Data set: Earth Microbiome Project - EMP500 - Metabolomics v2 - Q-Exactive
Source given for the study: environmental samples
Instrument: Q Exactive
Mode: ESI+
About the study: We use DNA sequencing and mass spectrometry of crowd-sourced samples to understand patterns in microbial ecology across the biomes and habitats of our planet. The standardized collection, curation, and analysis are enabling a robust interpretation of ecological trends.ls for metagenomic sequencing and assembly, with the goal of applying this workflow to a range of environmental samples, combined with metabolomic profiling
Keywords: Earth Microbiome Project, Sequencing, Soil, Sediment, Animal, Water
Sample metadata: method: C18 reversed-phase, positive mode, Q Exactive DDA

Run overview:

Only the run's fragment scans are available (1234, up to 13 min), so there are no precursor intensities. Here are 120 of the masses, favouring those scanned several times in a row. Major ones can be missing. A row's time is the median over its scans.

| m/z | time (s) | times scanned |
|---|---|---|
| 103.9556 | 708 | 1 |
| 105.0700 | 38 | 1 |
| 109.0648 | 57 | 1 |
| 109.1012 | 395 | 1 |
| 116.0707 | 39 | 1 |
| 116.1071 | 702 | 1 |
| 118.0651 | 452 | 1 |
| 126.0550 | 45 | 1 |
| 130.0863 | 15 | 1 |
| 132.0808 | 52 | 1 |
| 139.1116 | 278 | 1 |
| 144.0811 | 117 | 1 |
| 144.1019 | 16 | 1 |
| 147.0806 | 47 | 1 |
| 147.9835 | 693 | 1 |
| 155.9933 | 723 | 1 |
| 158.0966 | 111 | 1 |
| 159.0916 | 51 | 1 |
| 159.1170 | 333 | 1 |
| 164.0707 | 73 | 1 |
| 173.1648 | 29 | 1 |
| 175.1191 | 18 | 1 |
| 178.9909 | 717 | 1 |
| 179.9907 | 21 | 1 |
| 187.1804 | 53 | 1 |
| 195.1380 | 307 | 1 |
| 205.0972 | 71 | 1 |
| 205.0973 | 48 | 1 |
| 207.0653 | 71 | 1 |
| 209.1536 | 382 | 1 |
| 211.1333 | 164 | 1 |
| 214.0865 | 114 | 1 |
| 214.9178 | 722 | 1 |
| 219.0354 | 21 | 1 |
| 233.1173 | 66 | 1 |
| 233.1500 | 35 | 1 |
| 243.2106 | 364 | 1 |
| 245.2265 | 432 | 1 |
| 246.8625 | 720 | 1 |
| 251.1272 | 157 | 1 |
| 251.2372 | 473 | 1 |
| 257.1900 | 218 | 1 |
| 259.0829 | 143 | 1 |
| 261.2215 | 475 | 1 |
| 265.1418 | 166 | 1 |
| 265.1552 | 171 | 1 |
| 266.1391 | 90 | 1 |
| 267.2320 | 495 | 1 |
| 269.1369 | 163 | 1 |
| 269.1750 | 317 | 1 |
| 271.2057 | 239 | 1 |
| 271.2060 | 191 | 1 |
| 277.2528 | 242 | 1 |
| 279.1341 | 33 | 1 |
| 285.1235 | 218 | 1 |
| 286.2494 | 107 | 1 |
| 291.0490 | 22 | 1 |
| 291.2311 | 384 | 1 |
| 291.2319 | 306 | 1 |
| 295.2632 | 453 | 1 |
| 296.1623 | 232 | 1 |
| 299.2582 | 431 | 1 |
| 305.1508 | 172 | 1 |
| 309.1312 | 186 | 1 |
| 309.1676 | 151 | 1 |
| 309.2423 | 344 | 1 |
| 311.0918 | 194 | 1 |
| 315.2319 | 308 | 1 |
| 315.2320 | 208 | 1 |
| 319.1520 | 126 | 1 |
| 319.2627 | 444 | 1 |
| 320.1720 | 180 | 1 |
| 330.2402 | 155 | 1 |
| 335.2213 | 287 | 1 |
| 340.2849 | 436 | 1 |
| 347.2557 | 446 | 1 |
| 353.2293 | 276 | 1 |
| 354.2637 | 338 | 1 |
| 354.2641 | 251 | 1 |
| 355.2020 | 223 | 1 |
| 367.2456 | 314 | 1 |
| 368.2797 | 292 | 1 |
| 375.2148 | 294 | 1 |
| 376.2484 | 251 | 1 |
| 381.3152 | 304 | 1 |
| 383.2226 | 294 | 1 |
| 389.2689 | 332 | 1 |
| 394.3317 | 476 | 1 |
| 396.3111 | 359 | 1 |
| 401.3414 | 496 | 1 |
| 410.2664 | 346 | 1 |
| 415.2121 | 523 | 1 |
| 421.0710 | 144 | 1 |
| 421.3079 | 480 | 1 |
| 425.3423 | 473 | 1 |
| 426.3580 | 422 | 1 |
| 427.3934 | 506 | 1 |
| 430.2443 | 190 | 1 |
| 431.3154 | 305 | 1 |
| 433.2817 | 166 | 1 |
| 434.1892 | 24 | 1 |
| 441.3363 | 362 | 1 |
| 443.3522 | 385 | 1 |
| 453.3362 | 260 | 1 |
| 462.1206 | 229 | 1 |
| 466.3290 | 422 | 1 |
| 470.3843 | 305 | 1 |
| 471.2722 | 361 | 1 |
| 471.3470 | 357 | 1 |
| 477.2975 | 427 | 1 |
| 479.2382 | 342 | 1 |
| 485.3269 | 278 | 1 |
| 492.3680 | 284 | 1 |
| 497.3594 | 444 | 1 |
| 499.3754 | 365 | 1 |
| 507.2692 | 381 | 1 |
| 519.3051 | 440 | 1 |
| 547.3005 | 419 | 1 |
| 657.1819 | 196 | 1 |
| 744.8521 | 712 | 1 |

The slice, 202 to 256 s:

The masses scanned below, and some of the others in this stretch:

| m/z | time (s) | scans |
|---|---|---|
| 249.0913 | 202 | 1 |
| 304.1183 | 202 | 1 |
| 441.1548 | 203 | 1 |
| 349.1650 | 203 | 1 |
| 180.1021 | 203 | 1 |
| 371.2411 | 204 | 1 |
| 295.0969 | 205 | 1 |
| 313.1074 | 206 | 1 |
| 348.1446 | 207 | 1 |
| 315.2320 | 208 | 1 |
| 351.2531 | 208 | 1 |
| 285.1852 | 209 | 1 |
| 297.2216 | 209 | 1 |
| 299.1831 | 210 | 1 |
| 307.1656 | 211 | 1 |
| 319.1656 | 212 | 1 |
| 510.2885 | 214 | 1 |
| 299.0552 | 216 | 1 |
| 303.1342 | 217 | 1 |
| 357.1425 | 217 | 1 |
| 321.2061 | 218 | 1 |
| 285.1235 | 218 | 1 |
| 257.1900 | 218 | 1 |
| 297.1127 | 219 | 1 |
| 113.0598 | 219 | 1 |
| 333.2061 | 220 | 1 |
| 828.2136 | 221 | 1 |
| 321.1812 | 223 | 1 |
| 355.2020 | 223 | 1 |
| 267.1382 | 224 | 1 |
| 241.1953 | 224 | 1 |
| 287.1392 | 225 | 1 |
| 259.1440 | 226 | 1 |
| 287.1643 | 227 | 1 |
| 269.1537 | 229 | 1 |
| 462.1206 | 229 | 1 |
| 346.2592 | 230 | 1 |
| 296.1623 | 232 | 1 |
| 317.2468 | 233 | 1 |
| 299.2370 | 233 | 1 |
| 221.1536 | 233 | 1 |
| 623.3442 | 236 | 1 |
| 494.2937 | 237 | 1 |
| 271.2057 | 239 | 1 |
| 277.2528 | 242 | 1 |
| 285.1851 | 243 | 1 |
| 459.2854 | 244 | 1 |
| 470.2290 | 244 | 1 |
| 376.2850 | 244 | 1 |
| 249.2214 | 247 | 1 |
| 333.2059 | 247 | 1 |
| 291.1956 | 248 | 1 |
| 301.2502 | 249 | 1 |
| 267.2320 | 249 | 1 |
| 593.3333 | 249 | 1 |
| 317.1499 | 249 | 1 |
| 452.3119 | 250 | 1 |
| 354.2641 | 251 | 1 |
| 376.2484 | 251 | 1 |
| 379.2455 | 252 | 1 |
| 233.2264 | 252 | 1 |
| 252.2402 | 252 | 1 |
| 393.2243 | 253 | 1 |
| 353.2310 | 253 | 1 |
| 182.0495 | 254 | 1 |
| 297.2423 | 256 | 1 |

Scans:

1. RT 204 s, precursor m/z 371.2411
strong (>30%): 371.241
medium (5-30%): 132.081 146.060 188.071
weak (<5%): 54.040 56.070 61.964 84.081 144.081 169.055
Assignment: Small ions: 144.081 C10H10N+, 132.081 C9H10N+, 84.081 C5H10N+. Formula: undetermined. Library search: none.

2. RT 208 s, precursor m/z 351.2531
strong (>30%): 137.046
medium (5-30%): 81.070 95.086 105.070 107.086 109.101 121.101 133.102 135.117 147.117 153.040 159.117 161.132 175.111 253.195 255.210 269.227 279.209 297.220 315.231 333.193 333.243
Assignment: Ion C21H35O4+, likely [M+H]+ of C21H34O4; structure open.

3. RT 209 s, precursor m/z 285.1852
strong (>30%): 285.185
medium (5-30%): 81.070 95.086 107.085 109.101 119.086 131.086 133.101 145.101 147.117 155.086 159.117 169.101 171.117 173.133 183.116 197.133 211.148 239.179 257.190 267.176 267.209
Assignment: Neutral losses: CO to 257.190, CH2O2 to 239.179. Small ions: 173.133 C13H17+, 171.117 C13H15+, 169.101 C13H13+, 159.117 C12H15+, 155.086 C12H11+, 147.117 C11H15+, 145.101 C11H13+, 131.086 C10H11+, 119.086 C9H11+, 109.101 C8H13+, 107.085 C8H11+, 95.086 C7H11+, 81.070 C6H9+. Formula: undetermined. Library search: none.

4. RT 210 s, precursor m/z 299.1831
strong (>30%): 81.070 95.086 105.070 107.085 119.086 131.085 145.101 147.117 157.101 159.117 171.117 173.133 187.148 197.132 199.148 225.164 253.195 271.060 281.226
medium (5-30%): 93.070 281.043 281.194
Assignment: Small ions: 173.133 C13H17+, 171.117 C13H15+, 159.117 C12H15+, 157.101 C12H13+, 147.117 C11H15+, 145.101 C11H13+, 131.085 C10H11+, 119.086 C9H11+, 107.085 C8H11+, 105.070 C8H9+, 95.086 C7H11+, 93.070 C7H9+, 81.070 C6H9+. Formula: undetermined. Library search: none.

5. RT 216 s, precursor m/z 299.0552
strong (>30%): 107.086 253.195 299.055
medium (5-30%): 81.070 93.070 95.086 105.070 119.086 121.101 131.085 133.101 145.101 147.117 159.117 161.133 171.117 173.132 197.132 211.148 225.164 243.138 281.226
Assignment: Small ions: 95.086 C7H11+, 93.070 C7H9+, 81.070 C6H9+. Formula: undetermined. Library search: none.

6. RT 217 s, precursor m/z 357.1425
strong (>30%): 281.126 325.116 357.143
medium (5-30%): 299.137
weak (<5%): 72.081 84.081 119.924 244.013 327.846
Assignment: Ion C17H22N2NaO5+, likely [M+Na]+ of C17H22N2O5; structure open. (p = 0.79).
Annotated peaks:
- 281.126 C15H18N2NaO2+ (loss of C2H4O3)
- 299.137 C15H20N2NaO3+ (loss of C2H2O2)
- 325.116 C16H18N2NaO4+ (loss of CH4O)
- 357.143 precursor

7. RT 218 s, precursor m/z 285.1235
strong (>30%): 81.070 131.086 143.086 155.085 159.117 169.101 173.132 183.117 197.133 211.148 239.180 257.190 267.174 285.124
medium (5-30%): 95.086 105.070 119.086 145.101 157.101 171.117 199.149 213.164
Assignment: Ion formula C16H17N2O3+; adduct and structure open. Another ion of the same compound would help confirm this. (p = 0.98).
Annotated peaks:
- 81.070 C6H9+
- 95.086 C7H11+ (loss of C9H6N2O3)
- 105.070 C8H9+ (loss of C8H8N2O3)
- 119.086 C9H11+ (loss of C7H6N2O3)
- 131.086 C10H11+ (loss of C6H6N2O3)
- 143.086 C11H11+ (loss of C5H6N2O3)
- 145.101 C11H13+ (loss of C5H4N2O3)
- 155.085 C12H11+ (loss of C4H6N2O3)
- 157.101 C12H13+ (loss of C4H4N2O3)
- 159.117 C12H15+ (loss of C4H2N2O3)
- 169.101 C13H13+ (loss of C3H4N2O3)
- 171.117 C13H15+ (loss of C3H2N2O3)
- 173.132 C13H17+ (loss of C3N2O3)
- 183.117 C14H15+ (loss of C2H2N2O3)
- 197.133 C15H17+ (loss of CN2O3)
- 285.124 precursor

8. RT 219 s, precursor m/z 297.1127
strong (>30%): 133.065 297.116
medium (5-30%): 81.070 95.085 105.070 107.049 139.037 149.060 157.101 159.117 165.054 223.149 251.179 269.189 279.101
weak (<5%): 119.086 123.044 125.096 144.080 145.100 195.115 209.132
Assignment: Ion formula C18H17O4+; adduct and structure open. (p = 1.00).
Annotated peaks:
- 81.070 C6H9+
- 95.085 C7H11+
- 105.070 C8H9+ (loss of C10H8O4)
- 107.049 C7H7O+ (loss of C11H10O3)
- 119.086 C9H11+ (loss of C9H6O4)
- 123.044 C7H7O2+ (loss of C11H10O2)
- 133.065 C9H9O+ (loss of C9H8O3)
- 149.060 C9H9O2+ (loss of C9H8O2)
- 157.101 C12H13+ (loss of C6H4O4)
- 165.054 C9H9O3+ (loss of C9H8O)
- 279.101 C18H15O3+ (loss of H2O)
Candidates for C18H18O5 [M+H-H2O]+, with the chance of each:
- 4-Hydroxyenterolactone, O=C1OCC(Cc2cccc(O)c2)C1Cc1ccc(O)c(O)c1 0.24
- 5-Hydroxyenterolactone, O=C1OCC(Cc2cccc(O)c2)C1Cc1cc(O)cc(O)c1 0.20
- 6-Hydroxyenterolactone, O=C1OCC(Cc2cccc(O)c2)C1Cc1cc(O)ccc1O 0.09
- 2-Hydroxyenterolactone, O=C1OCC(Cc2cccc(O)c2)C1Cc1cccc(O)c1O 0.04
- not listed 0.43

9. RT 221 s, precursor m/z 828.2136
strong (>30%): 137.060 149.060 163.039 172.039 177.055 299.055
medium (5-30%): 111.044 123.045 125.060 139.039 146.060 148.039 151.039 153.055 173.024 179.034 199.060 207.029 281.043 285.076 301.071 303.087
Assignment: Small ions: 153.055 C8H9O3+, 139.039 C7H7O3+, 137.060 C8H9O2+, 125.060 C7H9O2+, 111.044 C6H7O2+. Formula: undetermined. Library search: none.

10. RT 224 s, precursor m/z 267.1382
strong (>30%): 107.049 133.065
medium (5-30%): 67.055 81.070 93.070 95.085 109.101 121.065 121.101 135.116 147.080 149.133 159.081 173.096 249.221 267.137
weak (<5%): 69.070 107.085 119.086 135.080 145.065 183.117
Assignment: Ion C18H19O2+, likely [M+H]+ of C18H18O2; structure open. (p = 0.74).
Annotated peaks:
- 67.055 C5H7+
- 69.070 C5H9+ (loss of C13H10O2)
- 81.070 C6H9+ (loss of C12H10O2)
- 93.070 C7H9+ (loss of C11H10O2)
- 95.085 C7H11+ (loss of C11H8O2)
- 107.049 C7H7O+ (loss of C11H12O)
- 107.085 C8H11+ (loss of C10H8O2)
- 109.101 C8H13+ (loss of C10H6O2)
- 121.065 C8H9O+ (loss of C10H10O)
- 133.065 C9H9O+ (loss of C9H10O)
- 147.080 C10H11O+ (loss of C8H8O)
- 159.081 C11H11O+ (loss of C7H8O)
- 173.096 C12H13O+ (loss of C6H6O)
- 267.137 precursor
Candidates for C18H18O2 [M+H]+, with the chance of each:
- 4b,5,6,10b,11,12-hexahydrochrysene-2,8-diol, Oc1ccc2c(c1)CCC1c3ccc(O)cc3CCC21 0.07
- Oc1ccc2c(c1)CCC1(C2)Cc2ccc(O)cc2C1 0.05
- Oc1ccc2c(c1)CC1(CC2)Cc2ccc(O)cc2C1 0.04
- not listed 0.84

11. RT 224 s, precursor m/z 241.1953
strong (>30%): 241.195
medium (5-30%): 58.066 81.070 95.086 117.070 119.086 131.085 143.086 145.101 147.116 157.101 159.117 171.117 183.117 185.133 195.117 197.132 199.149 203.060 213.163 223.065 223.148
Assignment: Best ion formula, uncertain: C18H25+. (p = 0.53).
Annotated peaks:
- 81.070 C6H9+ (loss of C12H16)
- 95.086 C7H11+ (loss of C11H14)
- 117.070 C9H9+ (loss of C9H16)
- 119.086 C9H11+ (loss of C9H14)
- 131.085 C10H11+ (loss of C8H14)
- 143.086 C11H11+ (loss of C7H14)
- 145.101 C11H13+ (loss of C7H12)
- 147.116 C11H15+ (loss of C7H10)
- 157.101 C12H13+ (loss of C6H12)
- 159.117 C12H15+ (loss of C6H10)
- 171.117 C13H15+ (loss of C5H10)
- 183.117 C14H15+ (loss of C4H10)
- 185.133 C14H17+ (loss of C4H8)
- 197.132 C15H17+ (loss of C3H8)
- 199.149 C15H19+ (loss of C3H6)
- 213.163 C16H21+ (loss of C2H4)
- 241.195 precursor

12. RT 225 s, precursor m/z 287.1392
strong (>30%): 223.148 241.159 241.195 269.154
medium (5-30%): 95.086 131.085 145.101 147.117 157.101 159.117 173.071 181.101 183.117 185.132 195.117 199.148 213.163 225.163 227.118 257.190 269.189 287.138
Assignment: Ion formula C16H19N2O3+; adduct and structure open. A better scan would help confirm this.

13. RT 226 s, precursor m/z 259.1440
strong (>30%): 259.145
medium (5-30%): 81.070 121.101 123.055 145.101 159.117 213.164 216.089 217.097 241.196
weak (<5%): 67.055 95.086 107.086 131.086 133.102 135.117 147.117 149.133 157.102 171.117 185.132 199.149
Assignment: Ion C15H19N2O2+, likely [M+H]+ of C15H18N2O2; structure open. A better scan would help confirm this. (p = 0.79).
Annotated peaks:
- 67.055 C5H7+ (loss of C10H12N2O2)
- 81.070 C6H9+ (loss of C9H10N2O2)
- 95.086 C7H11+ (loss of C8H8N2O2)
- 107.086 C8H11+ (loss of C7H8N2O2)
- 123.055 C6H7N2O+ (loss of C9H12O)
- 131.086 C10H11+ (loss of C5H8N2O2)
- 145.101 C11H13+ (loss of C4H6N2O2)
- 147.117 C11H15+ (loss of C4H4N2O2)
- 149.133 C11H17+ (loss of C4H2N2O2)
- 157.102 C12H13+ (loss of C3H6N2O2)
- 159.117 C12H15+ (loss of C3H4N2O2)
- 171.117 C13H15+ (loss of C2H4N2O2)
- 185.132 C14H17+ (loss of CH2N2O2)
- 216.089 C12H12N2O2+•
- 217.097 C12H13N2O2+ (loss of C3H6)
- 259.145 precursor

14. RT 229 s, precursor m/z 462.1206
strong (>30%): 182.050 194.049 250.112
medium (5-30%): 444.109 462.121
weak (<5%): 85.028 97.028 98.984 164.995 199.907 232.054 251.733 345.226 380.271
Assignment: Likely 2-methylthio-N(6)-dimethylallyladenine 5'-monophosphate, CSc1nc(NCC=C(C)C)c2ncn(C3OC(COP(=O)(O)O)C(O)C3O)c2n1 (C16H24N5O7PS, [M+H]+). (p = 0.76).
Annotated peaks:
- 85.028 C4H5O2+
- 98.984 H4O4P+
- 164.995 C4H6O5P+
- 182.050 C6H8N5S+
- 194.049 C7H8N5S+
- 250.112 C11H16N5S+
- 462.121 precursor
Candidates for C16H24N5O7PS [M+H]+, with the chance of each:
- 2-methylthio-N(6)-dimethylallyladenine 5'-monophosphate, CSc1nc(NCC=C(C)C)c2ncn(C3OC(COP(=O)(O)O)C(O)C3O)c2n1 0.76
- not listed 0.24

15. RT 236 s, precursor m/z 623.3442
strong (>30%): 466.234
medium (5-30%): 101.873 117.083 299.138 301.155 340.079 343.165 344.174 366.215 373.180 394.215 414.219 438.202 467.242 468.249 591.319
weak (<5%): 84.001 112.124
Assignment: Ion C34H47N4O7+, likely [M+H]+ of C34H46N4O7; structure open. A better scan would help confirm this. (p = 0.76).
Annotated peaks:
- 301.155 C17H21N2O3+
- 343.165 C19H23N2O4+
- 344.174 C19H24N2O4+•
- 373.180 C25H25O3+
- 414.219 C26H28N3O2+
- 438.202 C24H28N3O5+ (loss of C10H19NO2)
- 466.234 C26H32N3O5+ (loss of C8H15NO2)
- 467.242 C28H35O6+ (loss of C6H12N4O)
- 468.249 C26H34N3O5+ (loss of C8H13NO2)
- 591.319 C33H43N4O6+ (loss of CH4O)

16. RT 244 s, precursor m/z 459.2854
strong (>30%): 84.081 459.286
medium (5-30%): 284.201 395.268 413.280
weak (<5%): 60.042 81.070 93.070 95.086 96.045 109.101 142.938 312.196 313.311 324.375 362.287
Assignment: C26H39N2O5+ fits the precursor's mass; [M+H]+ of C26H38N2O5. Structure not assigned.
Annotated peaks:
- 84.081 C5H10N+
- 95.086 C7H11+
- 284.201 C19H26NO+ (loss of C7H13NO4)
- 395.268 C25H35N2O2+ (loss of CH2O2 + H2O)
- 413.280 C25H37N2O3+ (loss of CH2O2)
- 459.286 precursor

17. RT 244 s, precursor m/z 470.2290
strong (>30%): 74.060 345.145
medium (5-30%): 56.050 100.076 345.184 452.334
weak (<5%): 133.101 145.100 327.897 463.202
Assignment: Formula candidates: C25H32N3O6+ 0.51. Top candidate: [M+H]+ of C25H31N3O6. If C25H32N3O6+: fragment formulas: 345.184 C24H25O2+, 345.145 C18H21N2O5+, 145.100 C11H13+, 100.076 C5H10NO+, 74.060 C3H8NO+, 56.050 C3H6N+. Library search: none.

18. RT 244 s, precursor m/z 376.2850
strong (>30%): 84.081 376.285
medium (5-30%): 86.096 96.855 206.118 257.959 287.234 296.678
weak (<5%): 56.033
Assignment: Best ion formula, uncertain: C23H38NO3+. (p = 0.88).
Annotated peaks:
- 84.081 C5H10N+
- 86.096 C5H12N+
- 206.118 C12H16NO2+ (loss of C11H22O)
- 376.285 precursor

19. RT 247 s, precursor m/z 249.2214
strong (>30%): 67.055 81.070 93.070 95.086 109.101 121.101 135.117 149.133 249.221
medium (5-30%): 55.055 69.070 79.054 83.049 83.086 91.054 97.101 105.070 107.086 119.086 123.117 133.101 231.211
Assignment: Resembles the [M+H-H2O]+ spectrum of FA 16:1 (m/z 237.2213); the precursor differs by +C. Ion formula C17H29O+. The formula is firmer than the structure.
Annotated peaks:
- 55.055 C4H7+ (loss of C13H22O)
- 67.055 C5H7+ (loss of C12H22O)
- 69.070 C5H9+ (loss of C12H20O)
- 79.054 C6H7+ (loss of C11H22O)
- 81.070 C6H9+ (loss of C11H20O)
- 83.049 C5H7O+ (loss of C12H22)
- 83.086 C6H11+ (loss of C11H18O)
- 91.054 C7H7+ (loss of C10H22O)
- 93.070 C7H9+ (loss of C10H20O)
- 95.086 C7H11+ (loss of C10H18O)
- 97.101 C7H13+ (loss of C10H16O)
- 105.070 C8H9+ (loss of C9H20O)
- 107.086 C8H11+ (loss of C9H18O)
- 109.101 C8H13+ (loss of C9H16O)
- 119.086 C9H11+ (loss of C8H18O)
- 123.117 C9H15+ (loss of C8H14O)
- 149.133 C11H17+ (loss of C6H12O)
- 231.211 C17H27+ (loss of H2O)
- 249.221 precursor

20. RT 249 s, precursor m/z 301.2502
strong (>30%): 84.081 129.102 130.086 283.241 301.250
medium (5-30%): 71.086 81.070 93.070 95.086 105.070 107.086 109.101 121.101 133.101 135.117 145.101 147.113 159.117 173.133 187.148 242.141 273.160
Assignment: Neutral losses: H2O to 283.241. Small ions: 147.113 C6H15N2O2+, 130.086 C6H12NO2+, 129.102 C6H13N2O+, 109.101 C8H13+, 107.086 C8H11+, 95.086 C7H11+, 93.070 C7H9+, 84.081 C5H10N+, 81.070 C6H9+, 71.086 C5H11+. Often a marker: 84.081 (lysine or pipecolate immonium); isomers are possible. Formula: undetermined. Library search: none.

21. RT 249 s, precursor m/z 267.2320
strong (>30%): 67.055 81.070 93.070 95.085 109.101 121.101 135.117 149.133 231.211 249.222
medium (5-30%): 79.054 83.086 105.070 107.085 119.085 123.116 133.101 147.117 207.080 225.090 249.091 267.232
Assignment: Ion formula C17H31O2+; adduct and structure open. (p = 1.00).
Annotated peaks:
- 67.055 C5H7+
- 79.054 C6H7+ (loss of C11H24O2)
- 81.070 C6H9+ (loss of C11H22O2)
- 83.086 C6H11+ (loss of C11H20O2)
- 93.070 C7H9+ (loss of C10H22O2)
- 95.085 C7H11+ (loss of C10H20O2)
- 105.070 C8H9+
- 107.085 C8H11+ (loss of C9H20O2)
- 109.101 C8H13+ (loss of C9H18O2)
- 119.085 C9H11+
- 123.116 C9H15+ (loss of C8H16O2)
- 149.133 C11H17+ (loss of C6H14O2)
- 231.211 C17H27+ (loss of 2 H2O)
- 249.222 C17H29O+ (loss of H2O)
- 267.232 precursor

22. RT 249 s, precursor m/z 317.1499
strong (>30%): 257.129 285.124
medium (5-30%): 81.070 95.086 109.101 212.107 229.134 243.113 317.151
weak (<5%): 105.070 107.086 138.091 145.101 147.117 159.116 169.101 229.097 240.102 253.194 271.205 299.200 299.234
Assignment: Ion C17H21N2O4+, likely [M+H]+ of C17H20N2O4; structure open. (p = 0.83).
Annotated peaks:
- 81.070 C6H9+
- 95.086 C7H11+
- 107.086 C8H11+
- 109.101 C8H13+
- 145.101 C11H13+ (loss of C6H8N2O4)
- 212.107 C14H14NO+ (loss of C3H7NO3)
- 229.134 C14H17N2O+ (loss of C3H4O3)
- 240.102 C15H14NO2+ (loss of C2H7NO2)
- 243.113 C14H15N2O2+ (loss of C3H6O2)
- 257.129 C15H17N2O2+ (loss of C2H4O2)
- 285.124 C16H17N2O3+ (loss of CH4O)
- 317.151 precursor

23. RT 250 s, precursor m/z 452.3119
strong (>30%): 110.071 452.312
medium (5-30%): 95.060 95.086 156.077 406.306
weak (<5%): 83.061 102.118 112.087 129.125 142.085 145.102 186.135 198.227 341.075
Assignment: Ion C24H42N3O5+, likely [M+H]+ of C24H41N3O5; structure open. (p = 0.90).
Annotated peaks:
- 83.061 C4H7N2+
- 95.060 C5H7N2+
- 95.086 C7H11+
- 110.071 C5H8N3+
- 112.087 C5H10N3+
- 145.102 C11H13+
- 156.077 C6H10N3O2+
- 406.306 C23H40N3O3+ (loss of CH2O2)
- 452.312 precursor
Candidates for C24H41N3O5 [M+H]+, with the chance of each:
- O=C(O)CCCCCCCCCCCCCCCCC(=O)NC(Cc1cnc[nH]1)C(=O)O (in silico) 0.09
- O=C(CCCCCCCC1OC1CCCCCCCCO)NC(Cc1cnc[nH]1)C(=O)O (in silico) 0.05
- not listed 0.86

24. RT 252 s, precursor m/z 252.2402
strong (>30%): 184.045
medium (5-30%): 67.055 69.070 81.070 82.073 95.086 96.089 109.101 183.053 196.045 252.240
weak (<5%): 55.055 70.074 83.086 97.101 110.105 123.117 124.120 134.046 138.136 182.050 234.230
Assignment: Best ion formula, uncertain: C17H31O+. What was isolated is the M+1 isotope of that ion.

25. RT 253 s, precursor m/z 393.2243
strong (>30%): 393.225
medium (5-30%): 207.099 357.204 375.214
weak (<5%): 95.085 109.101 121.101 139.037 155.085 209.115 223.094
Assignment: Ion C20H34NaO6+, likely [M+Na]+ of C20H34O6; structure open. (p = 0.99).
Annotated peaks:
- 207.099 C10H16NaO3+ (loss of C10H18O3)
- 209.115 C10H18NaO3+ (loss of C10H16O3)
- 223.094 C10H16NaO4+ (loss of C10H18O2)
- 375.214 C20H32NaO5+ (loss of H2O)
- 393.225 precursor

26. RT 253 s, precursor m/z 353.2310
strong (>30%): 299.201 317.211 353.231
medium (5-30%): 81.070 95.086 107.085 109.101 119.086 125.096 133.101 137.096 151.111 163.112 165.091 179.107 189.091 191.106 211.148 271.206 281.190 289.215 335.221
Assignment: Best ion formula, uncertain: C20H33O5+. Another ion of the same compound would help confirm this. (p = 0.64).
Annotated peaks:
- 81.070 C6H9+
- 95.086 C7H11+
- 107.085 C8H11+
- 109.101 C8H13+
- 119.086 C9H11+
- 125.096 C8H13O+
- 137.096 C9H13O+
- 151.111 C10H15O+
- 163.112 C11H15O+ (loss of C9H18O4)
- 165.091 C10H13O2+ (loss of C10H20O3)
- 179.107 C11H15O2+ (loss of C9H18O3)
- 189.091 C12H13O2+
- 191.106 C12H15O2+ (loss of C8H18O3)
- 271.206 C19H27O+
- 281.190 C20H25O+
- 299.201 C20H27O2+ (loss of 3 H2O)
- 317.211 C20H29O3+ (loss of 2 H2O)
- 335.221 C20H31O4+ (loss of H2O)
- 353.231 precursor

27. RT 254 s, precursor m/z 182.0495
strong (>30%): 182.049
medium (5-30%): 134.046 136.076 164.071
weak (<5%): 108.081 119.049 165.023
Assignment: Ion formula C6H8N5S+; adduct and structure open.

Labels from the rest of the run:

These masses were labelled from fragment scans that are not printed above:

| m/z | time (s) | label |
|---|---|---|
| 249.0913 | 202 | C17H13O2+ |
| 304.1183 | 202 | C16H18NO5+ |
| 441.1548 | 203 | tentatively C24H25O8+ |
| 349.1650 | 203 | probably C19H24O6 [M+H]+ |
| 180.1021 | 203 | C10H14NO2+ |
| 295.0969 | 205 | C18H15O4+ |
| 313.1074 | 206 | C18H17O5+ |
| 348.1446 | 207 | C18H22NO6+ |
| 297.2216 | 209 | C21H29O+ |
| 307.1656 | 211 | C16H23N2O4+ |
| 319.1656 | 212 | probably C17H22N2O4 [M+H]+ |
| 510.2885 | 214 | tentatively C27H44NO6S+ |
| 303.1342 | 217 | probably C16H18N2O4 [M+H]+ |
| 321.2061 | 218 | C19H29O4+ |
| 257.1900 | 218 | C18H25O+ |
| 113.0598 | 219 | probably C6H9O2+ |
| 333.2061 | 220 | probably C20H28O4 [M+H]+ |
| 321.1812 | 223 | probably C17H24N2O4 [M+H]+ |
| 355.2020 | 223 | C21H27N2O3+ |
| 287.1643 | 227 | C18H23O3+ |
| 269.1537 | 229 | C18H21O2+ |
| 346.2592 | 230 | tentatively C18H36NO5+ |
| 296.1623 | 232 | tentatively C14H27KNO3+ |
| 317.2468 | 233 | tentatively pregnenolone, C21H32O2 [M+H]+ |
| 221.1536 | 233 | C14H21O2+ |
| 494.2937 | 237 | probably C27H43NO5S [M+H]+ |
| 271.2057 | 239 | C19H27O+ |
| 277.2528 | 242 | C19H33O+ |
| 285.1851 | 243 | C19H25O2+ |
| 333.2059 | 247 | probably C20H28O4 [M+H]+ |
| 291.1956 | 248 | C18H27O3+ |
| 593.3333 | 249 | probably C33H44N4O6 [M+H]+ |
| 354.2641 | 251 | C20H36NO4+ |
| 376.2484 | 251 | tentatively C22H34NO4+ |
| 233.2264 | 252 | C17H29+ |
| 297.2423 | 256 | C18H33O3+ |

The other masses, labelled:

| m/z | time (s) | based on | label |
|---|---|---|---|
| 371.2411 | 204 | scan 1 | unknown |
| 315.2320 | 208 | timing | probably [M+H-2H2O]+ of the molecule that gives 351.2531 (C21H34O4) |
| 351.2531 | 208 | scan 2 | probably C21H34O4 [M+H]+ |
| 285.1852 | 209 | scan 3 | unknown |
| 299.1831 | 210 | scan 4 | unknown |
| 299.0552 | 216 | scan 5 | unknown |
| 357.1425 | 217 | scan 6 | probably C17H22N2O5 [M+Na]+ |
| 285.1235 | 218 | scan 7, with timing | probably [M+H-H2O]+ of the molecule that gives 303.1342 (C16H18N2O4) |
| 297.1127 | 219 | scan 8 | C18H17O4+ |
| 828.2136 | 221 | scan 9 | unknown |
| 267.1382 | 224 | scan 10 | probably C18H18O2 [M+H]+ |
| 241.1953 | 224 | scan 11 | tentatively C18H25+ |
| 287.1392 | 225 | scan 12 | probably C16H19N2O3+ |
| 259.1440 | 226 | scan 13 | probably C15H18N2O2 [M+H]+ |
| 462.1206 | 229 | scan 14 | likely 2-methylthio-N(6)-dimethylallyladenine 5'-monophosphate, C16H24N5O7PS [M+H]+ |
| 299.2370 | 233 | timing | probably [M+H-H2O]+ of the molecule that gives 317.2468 (tentatively pregnenolone) |
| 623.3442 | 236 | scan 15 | probably C34H46N4O7 [M+H]+ |
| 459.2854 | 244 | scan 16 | probably C26H38N2O5 [M+H]+ |
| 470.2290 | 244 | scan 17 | unknown |
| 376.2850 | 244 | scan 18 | tentatively C23H38NO3+ |
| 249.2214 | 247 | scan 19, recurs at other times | C17H29O+ (perhaps background, or a peak's tail) |
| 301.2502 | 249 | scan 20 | unknown |
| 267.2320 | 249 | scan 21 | C17H31O2+ |
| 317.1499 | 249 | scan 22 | probably C17H20N2O4 [M+H]+ |
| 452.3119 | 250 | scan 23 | probably C24H41N3O5 [M+H]+ |
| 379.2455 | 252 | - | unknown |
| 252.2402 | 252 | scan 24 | perhaps an isotope peak of C17H31O+ |
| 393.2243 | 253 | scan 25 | probably C20H34O6 [M+Na]+ |
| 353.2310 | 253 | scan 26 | tentatively C20H33O5+ |
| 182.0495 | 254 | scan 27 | probably C6H8N5S+ |

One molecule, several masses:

- At 208 s, 2 masses probably come from one molecule, C21H34O4: 351.2531 [M+H]+ and 315.2320 [M+H-2H2O]+.
- At 217 s, 2 masses probably come from one molecule, C16H18N2O4: 303.1342 [M+H]+ and 285.1235 [M+H-H2O]+.
- At 233 s, 2 masses probably come from one molecule, tentatively pregnenolone (C21H32O2): 317.2468 [M+H]+ and 299.2370 [M+H-H2O]+.